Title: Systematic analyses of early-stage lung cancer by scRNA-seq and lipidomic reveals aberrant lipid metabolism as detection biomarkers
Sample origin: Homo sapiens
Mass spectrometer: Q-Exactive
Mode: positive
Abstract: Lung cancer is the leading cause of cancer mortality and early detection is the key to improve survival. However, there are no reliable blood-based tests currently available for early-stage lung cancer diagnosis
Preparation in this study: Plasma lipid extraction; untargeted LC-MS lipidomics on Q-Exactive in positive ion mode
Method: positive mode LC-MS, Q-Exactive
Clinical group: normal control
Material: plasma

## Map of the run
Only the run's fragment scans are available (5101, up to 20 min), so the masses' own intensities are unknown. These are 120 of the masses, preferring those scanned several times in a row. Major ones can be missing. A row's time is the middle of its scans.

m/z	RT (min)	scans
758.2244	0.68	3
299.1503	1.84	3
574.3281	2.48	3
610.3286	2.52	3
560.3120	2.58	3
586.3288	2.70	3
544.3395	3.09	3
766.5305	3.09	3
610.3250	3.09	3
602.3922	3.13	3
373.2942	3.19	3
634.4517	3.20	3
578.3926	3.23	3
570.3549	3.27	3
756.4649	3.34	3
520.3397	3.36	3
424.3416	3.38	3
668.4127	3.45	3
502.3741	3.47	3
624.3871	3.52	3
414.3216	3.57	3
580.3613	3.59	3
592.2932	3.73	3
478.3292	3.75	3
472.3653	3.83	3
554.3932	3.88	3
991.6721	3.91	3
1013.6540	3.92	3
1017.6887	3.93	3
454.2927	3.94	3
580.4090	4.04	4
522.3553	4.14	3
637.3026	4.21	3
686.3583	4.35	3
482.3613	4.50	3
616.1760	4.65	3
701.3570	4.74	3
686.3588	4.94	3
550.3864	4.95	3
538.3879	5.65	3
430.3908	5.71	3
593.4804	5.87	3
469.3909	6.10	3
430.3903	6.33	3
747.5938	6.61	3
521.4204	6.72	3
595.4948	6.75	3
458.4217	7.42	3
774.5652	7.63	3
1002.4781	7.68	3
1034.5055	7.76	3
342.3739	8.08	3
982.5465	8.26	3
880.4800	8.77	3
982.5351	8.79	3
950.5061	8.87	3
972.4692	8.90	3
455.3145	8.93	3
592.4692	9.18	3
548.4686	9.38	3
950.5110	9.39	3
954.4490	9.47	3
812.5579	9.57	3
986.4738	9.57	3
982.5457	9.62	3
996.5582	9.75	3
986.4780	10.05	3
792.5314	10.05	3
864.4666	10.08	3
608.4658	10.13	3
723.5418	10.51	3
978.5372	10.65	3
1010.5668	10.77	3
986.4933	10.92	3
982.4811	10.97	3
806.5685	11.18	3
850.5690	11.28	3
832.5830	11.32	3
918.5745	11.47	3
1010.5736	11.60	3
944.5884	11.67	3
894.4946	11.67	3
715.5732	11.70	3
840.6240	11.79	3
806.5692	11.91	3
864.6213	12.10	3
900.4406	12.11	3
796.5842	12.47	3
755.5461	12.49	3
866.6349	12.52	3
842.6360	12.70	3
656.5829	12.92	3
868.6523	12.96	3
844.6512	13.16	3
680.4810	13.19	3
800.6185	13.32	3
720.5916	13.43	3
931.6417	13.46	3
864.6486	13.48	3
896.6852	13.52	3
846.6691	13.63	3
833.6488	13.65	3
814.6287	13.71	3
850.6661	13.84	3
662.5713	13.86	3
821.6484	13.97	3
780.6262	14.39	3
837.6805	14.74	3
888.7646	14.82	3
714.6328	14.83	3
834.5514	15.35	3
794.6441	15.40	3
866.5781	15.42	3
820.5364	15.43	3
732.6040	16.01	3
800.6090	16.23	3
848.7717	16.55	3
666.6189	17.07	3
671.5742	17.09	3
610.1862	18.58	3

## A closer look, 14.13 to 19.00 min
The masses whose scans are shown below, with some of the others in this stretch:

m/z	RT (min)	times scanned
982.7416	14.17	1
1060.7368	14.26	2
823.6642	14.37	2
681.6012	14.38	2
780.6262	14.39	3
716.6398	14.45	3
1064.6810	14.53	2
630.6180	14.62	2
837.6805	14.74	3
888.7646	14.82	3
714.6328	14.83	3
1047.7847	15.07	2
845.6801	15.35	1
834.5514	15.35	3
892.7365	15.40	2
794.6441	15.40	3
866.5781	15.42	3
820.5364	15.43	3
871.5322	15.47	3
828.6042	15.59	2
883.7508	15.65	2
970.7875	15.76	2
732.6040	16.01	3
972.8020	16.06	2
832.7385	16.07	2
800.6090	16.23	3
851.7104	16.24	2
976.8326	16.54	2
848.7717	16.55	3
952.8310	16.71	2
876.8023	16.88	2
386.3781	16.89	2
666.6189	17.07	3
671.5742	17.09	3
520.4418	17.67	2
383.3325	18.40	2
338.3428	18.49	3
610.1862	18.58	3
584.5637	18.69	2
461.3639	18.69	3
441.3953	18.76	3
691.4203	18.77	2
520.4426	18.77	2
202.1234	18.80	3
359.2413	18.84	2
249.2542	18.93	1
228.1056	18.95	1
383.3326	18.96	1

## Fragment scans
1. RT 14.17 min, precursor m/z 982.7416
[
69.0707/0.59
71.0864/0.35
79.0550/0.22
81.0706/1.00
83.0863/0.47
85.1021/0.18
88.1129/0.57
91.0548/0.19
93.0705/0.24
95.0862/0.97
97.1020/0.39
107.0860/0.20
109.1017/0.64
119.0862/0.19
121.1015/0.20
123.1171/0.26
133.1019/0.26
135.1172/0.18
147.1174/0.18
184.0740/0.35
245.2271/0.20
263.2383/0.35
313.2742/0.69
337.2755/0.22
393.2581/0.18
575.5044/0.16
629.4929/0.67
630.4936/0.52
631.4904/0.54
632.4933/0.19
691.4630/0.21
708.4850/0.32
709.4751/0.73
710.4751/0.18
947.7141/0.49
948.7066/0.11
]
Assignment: Precursor loses H2O + NH3 to 947.7141. Small ions: 147.1174 C11H15+, 133.1019 C10H13+, 121.1015 C9H13+, 119.0862 C9H11+, 109.1017 C8H13+, 107.0860 C8H11+, 97.1020 C7H13+, 95.0862 C7H11+, 93.0705 C7H9+, 91.0548 C7H7+, 88.1129 C5H14N+, 85.1021 C6H13+, 83.0863 C6H11+, 81.0706 C6H9+, 79.0550 C6H7+, 71.0864 C5H11+, 69.0707 C5H9+. Commonly read as 91.0548 (benzyl or tropylium), though other structures fit.

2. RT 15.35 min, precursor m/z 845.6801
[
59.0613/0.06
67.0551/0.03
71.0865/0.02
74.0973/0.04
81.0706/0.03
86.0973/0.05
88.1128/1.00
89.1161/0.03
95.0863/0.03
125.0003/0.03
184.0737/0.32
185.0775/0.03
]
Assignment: Small ions: 88.1128 C5H14N+, 86.0973 C5H12N+, 59.0613 C2H7N2+.

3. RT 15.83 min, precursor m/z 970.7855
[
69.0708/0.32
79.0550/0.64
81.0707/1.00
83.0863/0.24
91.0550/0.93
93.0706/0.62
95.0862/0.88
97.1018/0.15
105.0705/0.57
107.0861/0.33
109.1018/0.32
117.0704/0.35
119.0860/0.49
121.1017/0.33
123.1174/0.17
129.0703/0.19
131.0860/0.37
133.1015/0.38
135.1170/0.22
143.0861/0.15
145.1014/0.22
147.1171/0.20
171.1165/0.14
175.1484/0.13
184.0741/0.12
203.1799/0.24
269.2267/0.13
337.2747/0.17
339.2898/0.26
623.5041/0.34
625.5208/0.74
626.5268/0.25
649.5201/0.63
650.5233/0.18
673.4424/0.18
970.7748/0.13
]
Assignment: Likely formula C63H100O6 ([M+NH4]+, ion C63H104NO6+). Estimated probability 0.99.
Fragment ions:
- m/z 69.0708 C5H9+
- m/z 79.0550 C6H7+
- m/z 81.0707 C6H9+
- m/z 83.0863 C6H11+
- m/z 91.0550 C7H7+
- m/z 93.0706 C7H9+
- m/z 95.0862 C7H11+
- m/z 97.1018 C7H13+
- m/z 105.0705 C8H9+
- m/z 107.0861 C8H11+
- m/z 109.1018 C8H13+
- m/z 117.0704 C9H9+
- m/z 119.0860 C9H11+
- m/z 121.1017 C9H13+
- m/z 123.1174 C9H15+
- m/z 129.0703 C10H9+
- m/z 131.0860 C10H11+
- m/z 133.1015 C10H13+
- m/z 135.1170 C10H15+
- m/z 143.0861 C11H11+
- m/z 145.1014 C11H13+
- m/z 147.1171 C11H15+
- m/z 171.1165 C13H15+
- m/z 175.1484 C13H19+
- m/z 203.1799 C15H23+
- m/z 269.2267 C20H29+
- m/z 337.2747 C21H37O3+
- m/z 339.2898 C21H39O3+
- m/z 623.5041 C41H67O4+
- m/z 625.5208 C41H69O4+
- m/z 649.5201 C43H69O4+

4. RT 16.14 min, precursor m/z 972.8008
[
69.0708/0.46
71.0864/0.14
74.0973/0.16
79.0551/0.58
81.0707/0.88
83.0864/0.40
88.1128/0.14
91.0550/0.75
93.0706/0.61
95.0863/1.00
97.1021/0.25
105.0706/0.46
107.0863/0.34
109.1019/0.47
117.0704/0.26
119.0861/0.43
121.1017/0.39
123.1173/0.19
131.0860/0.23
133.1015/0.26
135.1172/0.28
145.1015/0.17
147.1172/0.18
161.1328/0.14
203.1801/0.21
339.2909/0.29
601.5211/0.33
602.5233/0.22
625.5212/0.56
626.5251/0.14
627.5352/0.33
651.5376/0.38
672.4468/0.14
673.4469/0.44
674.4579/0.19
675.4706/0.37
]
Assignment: Ion formula probably C63H106NO6+.
Fragment ions:
- m/z 69.0708 C5H9+
- m/z 71.0864 C5H11+
- m/z 79.0551 C6H7+
- m/z 81.0707 C6H9+
- m/z 83.0864 C6H11+
- m/z 91.0550 C7H7+
- m/z 93.0706 C7H9+
- m/z 95.0863 C7H11+
- m/z 97.1021 C7H13+
- m/z 105.0706 C8H9+
- m/z 107.0863 C8H11+
- m/z 109.1019 C8H13+
- m/z 117.0704 C9H9+
- m/z 119.0861 C9H11+
- m/z 121.1017 C9H13+
- m/z 123.1173 C9H15+
- m/z 131.0860 C10H11+
- m/z 133.1015 C10H13+
- m/z 135.1172 C10H15+
- m/z 145.1015 C11H13+
- m/z 147.1172 C11H15+
- m/z 161.1328 C12H17+
- m/z 203.1801 C15H23+
- m/z 339.2909 C21H39O3+
- m/z 601.5211 C39H69O4+
- m/z 625.5212 C41H69O4+
- m/z 627.5352 C41H71O4+
- m/z 651.5376 C43H71O4+
- m/z 675.4706 C43H63O6+

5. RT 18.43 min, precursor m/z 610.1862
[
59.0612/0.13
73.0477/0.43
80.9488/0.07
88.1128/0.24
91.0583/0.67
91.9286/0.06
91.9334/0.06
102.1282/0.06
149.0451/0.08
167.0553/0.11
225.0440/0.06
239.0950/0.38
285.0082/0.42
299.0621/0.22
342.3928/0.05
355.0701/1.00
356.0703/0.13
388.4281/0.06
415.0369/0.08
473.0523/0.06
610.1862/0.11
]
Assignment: Reads as siloxane background ion. Estimated probability 0.95.

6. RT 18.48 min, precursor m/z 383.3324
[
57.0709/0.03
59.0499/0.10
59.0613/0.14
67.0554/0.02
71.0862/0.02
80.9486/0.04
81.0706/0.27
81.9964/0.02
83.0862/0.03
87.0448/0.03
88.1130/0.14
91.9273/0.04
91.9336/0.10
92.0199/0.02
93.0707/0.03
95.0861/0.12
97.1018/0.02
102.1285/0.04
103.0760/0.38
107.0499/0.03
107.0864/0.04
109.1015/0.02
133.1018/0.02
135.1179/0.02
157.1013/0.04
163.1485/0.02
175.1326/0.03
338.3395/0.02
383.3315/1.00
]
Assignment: Small ions: 135.1179 C10H15+, 133.1018 C10H13+, 109.1015 C8H13+, 107.0864 C8H11+, 102.1285 C6H16N+, 97.1018 C7H13+, 95.0861 C7H11+, 93.0707 C7H9+, 88.1130 C5H14N+, 87.0448 C4H7O2+, 83.0862 C6H11+, 81.0706 C6H9+, 71.0862 C5H11+, 59.0613 C2H7N2+, 59.0499 C3H7O+, 57.0709 C4H9+.

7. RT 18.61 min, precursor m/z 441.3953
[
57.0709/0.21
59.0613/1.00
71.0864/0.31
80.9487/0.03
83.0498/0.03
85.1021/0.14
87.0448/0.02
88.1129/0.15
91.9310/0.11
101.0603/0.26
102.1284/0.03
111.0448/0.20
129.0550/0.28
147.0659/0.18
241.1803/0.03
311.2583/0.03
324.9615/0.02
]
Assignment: Likely formula C27H52O4 ([M+H]+, ion C27H53O4+). Estimated probability 0.90.
Fragment ions:
- m/z 57.0709 C4H9+
- m/z 71.0864 C5H11+
- m/z 85.1021 C6H13+
- m/z 101.0603 C5H9O2+
- m/z 111.0448 C6H7O2+
- m/z 129.0550 C6H9O3+
- m/z 147.0659 C6H11O4+
Candidates for C27H52O4 [M+H]+, with the chance of each:
- 0.14 CCCCCCCCCCCCCOC(=O)CCCCC(=O)OCCCCCCCC (in silico)
- 0.86 something else

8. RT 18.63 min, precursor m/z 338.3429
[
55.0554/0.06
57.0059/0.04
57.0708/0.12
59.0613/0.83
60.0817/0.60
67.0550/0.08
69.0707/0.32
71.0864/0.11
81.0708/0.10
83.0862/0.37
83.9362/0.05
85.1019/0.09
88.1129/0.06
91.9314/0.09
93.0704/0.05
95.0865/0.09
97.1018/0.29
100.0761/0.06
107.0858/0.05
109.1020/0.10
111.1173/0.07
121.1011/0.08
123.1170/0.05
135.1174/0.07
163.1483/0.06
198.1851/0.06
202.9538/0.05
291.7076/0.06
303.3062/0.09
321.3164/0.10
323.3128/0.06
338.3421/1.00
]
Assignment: Likely formula C22H43NO ([M+H]+, ion C22H44NO+). Estimated probability 0.80.
Fragment ions:
- m/z 55.0554 C4H7+
- m/z 57.0708 C4H9+
- m/z 60.0817 C3H10N+
- m/z 67.0550 C5H7+
- m/z 69.0707 C5H9+
- m/z 71.0864 C5H11+
- m/z 81.0708 C6H9+
- m/z 83.0862 C6H11+
- m/z 85.1019 C6H13+
- m/z 88.1129 C5H14N+
- m/z 93.0704 C7H9+
- m/z 95.0865 C7H11+
- m/z 97.1018 C7H13+
- m/z 100.0761 C5H10NO+
- m/z 107.0858 C8H11+
- m/z 109.1020 C8H13+
- m/z 111.1173 C8H15+
- m/z 121.1011 C9H13+
- m/z 123.1170 C9H15+
- m/z 135.1174 C10H15+
- m/z 163.1483 C12H19+
- m/z 198.1851 C12H24NO+ (C10H20 lost)
- m/z 303.3062 C22H39+ (H2O + NH3 lost)
- m/z 321.3164 C22H41O+ (NH3 lost)
- m/z 338.3421 C22H44NO+ (precursor)

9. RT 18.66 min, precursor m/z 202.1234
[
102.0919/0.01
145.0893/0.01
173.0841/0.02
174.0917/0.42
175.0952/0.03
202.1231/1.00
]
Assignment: [M+H]+ of C13H15NO; best candidate, uncertain: 6-ethoxy-2,4-dimethylquinoline, CCOc1ccc2nc(C)cc(C)c2c1. Estimated probability 0.67.
Fragment ions:
- m/z 174.0917 C11H12NO+ (C2H4 lost)
- m/z 202.1231 C13H16NO+ (precursor)
Candidates for C13H15NO [M+H]+, with the chance of each:
- 0.67 6-ethoxy-2,4-dimethylquinoline, CCOc1ccc2nc(C)cc(C)c2c1
- 0.33 something else

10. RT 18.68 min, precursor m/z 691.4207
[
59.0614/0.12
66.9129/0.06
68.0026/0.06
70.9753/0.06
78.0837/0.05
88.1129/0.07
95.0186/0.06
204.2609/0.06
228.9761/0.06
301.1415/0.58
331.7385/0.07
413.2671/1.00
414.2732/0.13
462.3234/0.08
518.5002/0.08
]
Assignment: Likely formula C40H60O8 ([M+Na]+, ion C40H60NaO8+). Estimated probability 0.83.
Fragment ions:
- m/z 301.1415 C16H22NaO4+
- m/z 413.2671 C24H38NaO4+
Candidates for C40H60O8 [M+Na]+, with the chance of each:
- 0.19 CCC(C)C(=O)c1c(O)c(CC=C(C)C)c(O)c(C(CCCCC(C)C)c2c(O)c(CC=C(C)C)c(O)c(C(O)C(C)CC)c2O)c1O (in silico)
- 0.81 something else

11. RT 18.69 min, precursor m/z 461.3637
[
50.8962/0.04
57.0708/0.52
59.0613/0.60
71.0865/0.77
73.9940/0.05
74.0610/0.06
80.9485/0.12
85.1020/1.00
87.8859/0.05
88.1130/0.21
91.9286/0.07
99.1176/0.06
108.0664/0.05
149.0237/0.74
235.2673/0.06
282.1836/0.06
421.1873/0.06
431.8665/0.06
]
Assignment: [M+H]+ of C29H48O4; a weak lead is CC(C)CCCCCCCCOC(=O)c1ccccc1C(=O)OCCCCCCCC(C)C or something close to it. Estimated probability 0.51.
Fragment ions:
- m/z 57.0708 C4H9+
- m/z 71.0865 C5H11+
- m/z 85.1020 C6H13+
- m/z 99.1176 C7H15+
- m/z 149.0237 C8H5O3+
Candidates for C29H48O4 [M+H]+, with the chance of each:
- 0.08 CC(C)CCCCCCCCOC(=O)c1ccccc1C(=O)OCCCCCCCC(C)C
- 0.08 1-O-decyl 2-O-undecyl benzene-1,2-dicarboxylate, CCCCCCCCCCCOC(=O)c1ccccc1C(=O)OCCCCCCCCCC
- 0.05 CC(C)CCCCCCCCCCOC(=O)c1ccccc1C(=O)OCCCCCC(C)C
- 0.04 1-O-decyl 2-O-(9-methyldecyl) benzene-1,2-dicarboxylate, CCCCCCCCCCOC(=O)c1ccccc1C(=O)OCCCCCCCCC(C)C
- 0.03 2-O-(8-methylnonyl) 1-O-undecyl benzene-1,2-dicarboxylate, CCCCCCCCCCCOC(=O)c1ccccc1C(=O)OCCCCCCCC(C)C
- 0.72 something else

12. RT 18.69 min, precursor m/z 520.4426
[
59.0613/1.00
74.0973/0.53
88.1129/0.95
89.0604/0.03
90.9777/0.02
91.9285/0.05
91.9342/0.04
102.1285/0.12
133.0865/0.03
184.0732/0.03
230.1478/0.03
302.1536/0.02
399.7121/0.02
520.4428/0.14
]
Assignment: Small ions: 102.1285 C6H16N+, 88.1129 C5H14N+, 74.0973 C4H12N+, 59.0613 C2H7N2+.

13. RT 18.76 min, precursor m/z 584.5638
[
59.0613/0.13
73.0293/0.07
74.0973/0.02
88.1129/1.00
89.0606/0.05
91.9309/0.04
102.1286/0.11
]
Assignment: Small ions: 102.1286 C6H16N+, 88.1129 C5H14N+, 73.0293 C3H5O2+. Tentative formulas, best first: C36H74NO4+ 0.60.

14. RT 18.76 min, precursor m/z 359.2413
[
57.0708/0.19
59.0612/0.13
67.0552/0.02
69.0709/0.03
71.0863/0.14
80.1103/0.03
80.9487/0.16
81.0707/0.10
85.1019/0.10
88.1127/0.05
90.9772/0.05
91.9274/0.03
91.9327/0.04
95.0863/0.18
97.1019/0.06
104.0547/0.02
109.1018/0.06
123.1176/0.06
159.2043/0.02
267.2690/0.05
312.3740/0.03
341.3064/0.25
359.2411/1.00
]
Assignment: Likely formula C17H36O6 ([M+Na]+, ion C17H36NaO6+). This ion alone may not settle the call. Estimated probability 0.88.
Fragment ions:
- m/z 57.0708 C4H9+
- m/z 67.0552 C5H7+
- m/z 69.0709 C5H9+
- m/z 71.0863 C5H11+
- m/z 81.0707 C6H9+
- m/z 85.1019 C6H13+
- m/z 95.0863 C7H11+
- m/z 97.1019 C7H13+
- m/z 109.1018 C8H13+
- m/z 123.1176 C9H15+
- m/z 359.2411 C17H36NaO6+ (precursor)

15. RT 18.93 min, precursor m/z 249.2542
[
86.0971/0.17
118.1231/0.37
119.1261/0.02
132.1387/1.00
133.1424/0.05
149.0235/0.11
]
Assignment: Small ions: 132.1387 C7H18NO+, 118.1231 C6H16NO+.

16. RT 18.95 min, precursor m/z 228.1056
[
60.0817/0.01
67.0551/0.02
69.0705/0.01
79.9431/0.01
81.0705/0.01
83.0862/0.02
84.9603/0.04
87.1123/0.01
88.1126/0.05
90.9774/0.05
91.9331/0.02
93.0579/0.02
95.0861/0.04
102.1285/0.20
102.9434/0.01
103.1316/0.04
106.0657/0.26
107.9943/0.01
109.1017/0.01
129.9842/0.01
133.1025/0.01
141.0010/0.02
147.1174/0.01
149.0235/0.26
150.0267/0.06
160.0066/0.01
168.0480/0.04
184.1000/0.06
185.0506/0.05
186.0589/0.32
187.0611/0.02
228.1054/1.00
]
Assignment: Ion formula probably C11H18NO2S+. This spectrum alone may not be enough to confirm it. Estimated probability 0.79.
Fragment ions:
- m/z 60.0817 C3H10N+ (C8H8O2S lost)
- m/z 67.0551 C5H7+ (C6H11NO2S lost)
- m/z 69.0705 C5H9+ (C6H9NO2S lost)
- m/z 81.0705 C6H9+ (C5H9NO2S lost)
- m/z 83.0862 C6H11+ (C5H7NO2S lost)
- m/z 88.1126 C5H14N+ (C6H4O2S lost)
- m/z 95.0861 C7H11+ (C4H7NO2S lost)
- m/z 106.0657 C7H8N+ (C4H10O2S lost)
- m/z 141.0010 C6H5O2S+ (C5H13N lost)
- m/z 168.0480 C8H10NOS+ (C3H8O lost)
- m/z 186.0589 C8H12NO2S+ (C3H6 lost)
- m/z 228.1054 C11H18NO2S+ (precursor)

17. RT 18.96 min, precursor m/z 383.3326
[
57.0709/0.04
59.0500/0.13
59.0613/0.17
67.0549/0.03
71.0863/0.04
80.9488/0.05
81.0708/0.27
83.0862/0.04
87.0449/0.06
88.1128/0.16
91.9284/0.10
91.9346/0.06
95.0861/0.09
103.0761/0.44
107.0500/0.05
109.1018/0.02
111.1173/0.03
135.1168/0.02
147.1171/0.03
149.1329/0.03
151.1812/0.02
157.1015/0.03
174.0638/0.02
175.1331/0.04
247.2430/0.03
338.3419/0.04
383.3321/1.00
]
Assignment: Small ions: 111.1173 C8H15+, 109.1018 C8H13+, 95.0861 C7H11+, 88.1128 C5H14N+, 87.0449 C4H7O2+, 83.0862 C6H11+, 81.0708 C6H9+, 71.0863 C5H11+, 67.0549 C5H7+, 59.0613 C2H7N2+, 59.0500 C3H7O+, 57.0709 C4H9+.

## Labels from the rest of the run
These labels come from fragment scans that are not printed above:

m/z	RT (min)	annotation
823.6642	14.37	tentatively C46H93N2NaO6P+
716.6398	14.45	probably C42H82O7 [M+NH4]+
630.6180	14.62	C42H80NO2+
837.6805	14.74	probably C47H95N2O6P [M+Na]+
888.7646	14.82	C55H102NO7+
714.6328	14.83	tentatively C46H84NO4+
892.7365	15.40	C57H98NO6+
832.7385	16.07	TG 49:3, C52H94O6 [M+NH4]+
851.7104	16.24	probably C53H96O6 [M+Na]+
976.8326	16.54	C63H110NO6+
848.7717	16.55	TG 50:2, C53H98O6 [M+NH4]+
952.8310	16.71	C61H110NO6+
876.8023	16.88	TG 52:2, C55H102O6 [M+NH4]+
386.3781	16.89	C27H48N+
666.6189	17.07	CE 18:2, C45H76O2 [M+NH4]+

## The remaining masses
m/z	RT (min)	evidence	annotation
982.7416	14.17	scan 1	unassigned
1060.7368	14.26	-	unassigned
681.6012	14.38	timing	probably [M+H-H2O]+ of the molecule that gives 716.6398 (C42H82O7)
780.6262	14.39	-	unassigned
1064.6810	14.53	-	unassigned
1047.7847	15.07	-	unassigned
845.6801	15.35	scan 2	unassigned
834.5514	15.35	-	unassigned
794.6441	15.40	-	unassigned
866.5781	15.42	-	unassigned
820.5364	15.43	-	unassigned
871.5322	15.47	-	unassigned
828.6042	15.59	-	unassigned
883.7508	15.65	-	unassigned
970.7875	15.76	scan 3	probably C63H100O6 [M+NH4]+
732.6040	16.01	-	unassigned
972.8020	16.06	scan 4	tentatively C63H106NO6+
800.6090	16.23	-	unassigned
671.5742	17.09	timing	probably [M+Na]+ of the molecule that gives 666.6189 (CE 18:2)
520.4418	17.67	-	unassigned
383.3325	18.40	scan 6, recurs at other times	unassigned (perhaps background, or a peak's tail)
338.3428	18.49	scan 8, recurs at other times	probably C22H43NO [M+H]+ (perhaps background, or a peak's tail)
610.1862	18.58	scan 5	probably a siloxane background ion
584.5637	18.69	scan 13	unassigned
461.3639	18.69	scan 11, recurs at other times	tentatively CC(C)CCCCCCCCOC(=O)c1ccccc1C(=O)OCCCCCCCC(C)C or an isomer, C29H48O4 [M+H]+, usually a lab contaminant (perhaps background, or a peak's tail)
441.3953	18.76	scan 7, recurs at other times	probably C27H52O4 [M+H]+ (perhaps background, or a peak's tail)
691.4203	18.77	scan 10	probably C40H60O8 [M+Na]+
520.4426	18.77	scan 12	unassigned
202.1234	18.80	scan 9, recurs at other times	tentatively 6-ethoxy-2,4-dimethylquinoline, C13H15NO [M+H]+ (perhaps background, or a peak's tail)
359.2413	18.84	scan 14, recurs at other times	probably C17H36O6 [M+Na]+ (perhaps background, or a peak's tail)
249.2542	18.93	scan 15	unassigned
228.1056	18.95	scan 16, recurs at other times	tentatively C11H18NO2S+ (perhaps background, or a peak's tail)
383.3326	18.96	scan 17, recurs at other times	unassigned (perhaps background, or a peak's tail)

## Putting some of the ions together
- At 14.45 min, 2 masses probably come from one molecule, C42H82O7: 716.6398 [M+NH4]+ and 681.6012 [M+H-H2O]+.
- At 17.07 min, 2 masses probably come from one molecule, CE 18:2 (C45H76O2): 666.6189 [M+NH4]+ and 671.5742 [M+Na]+.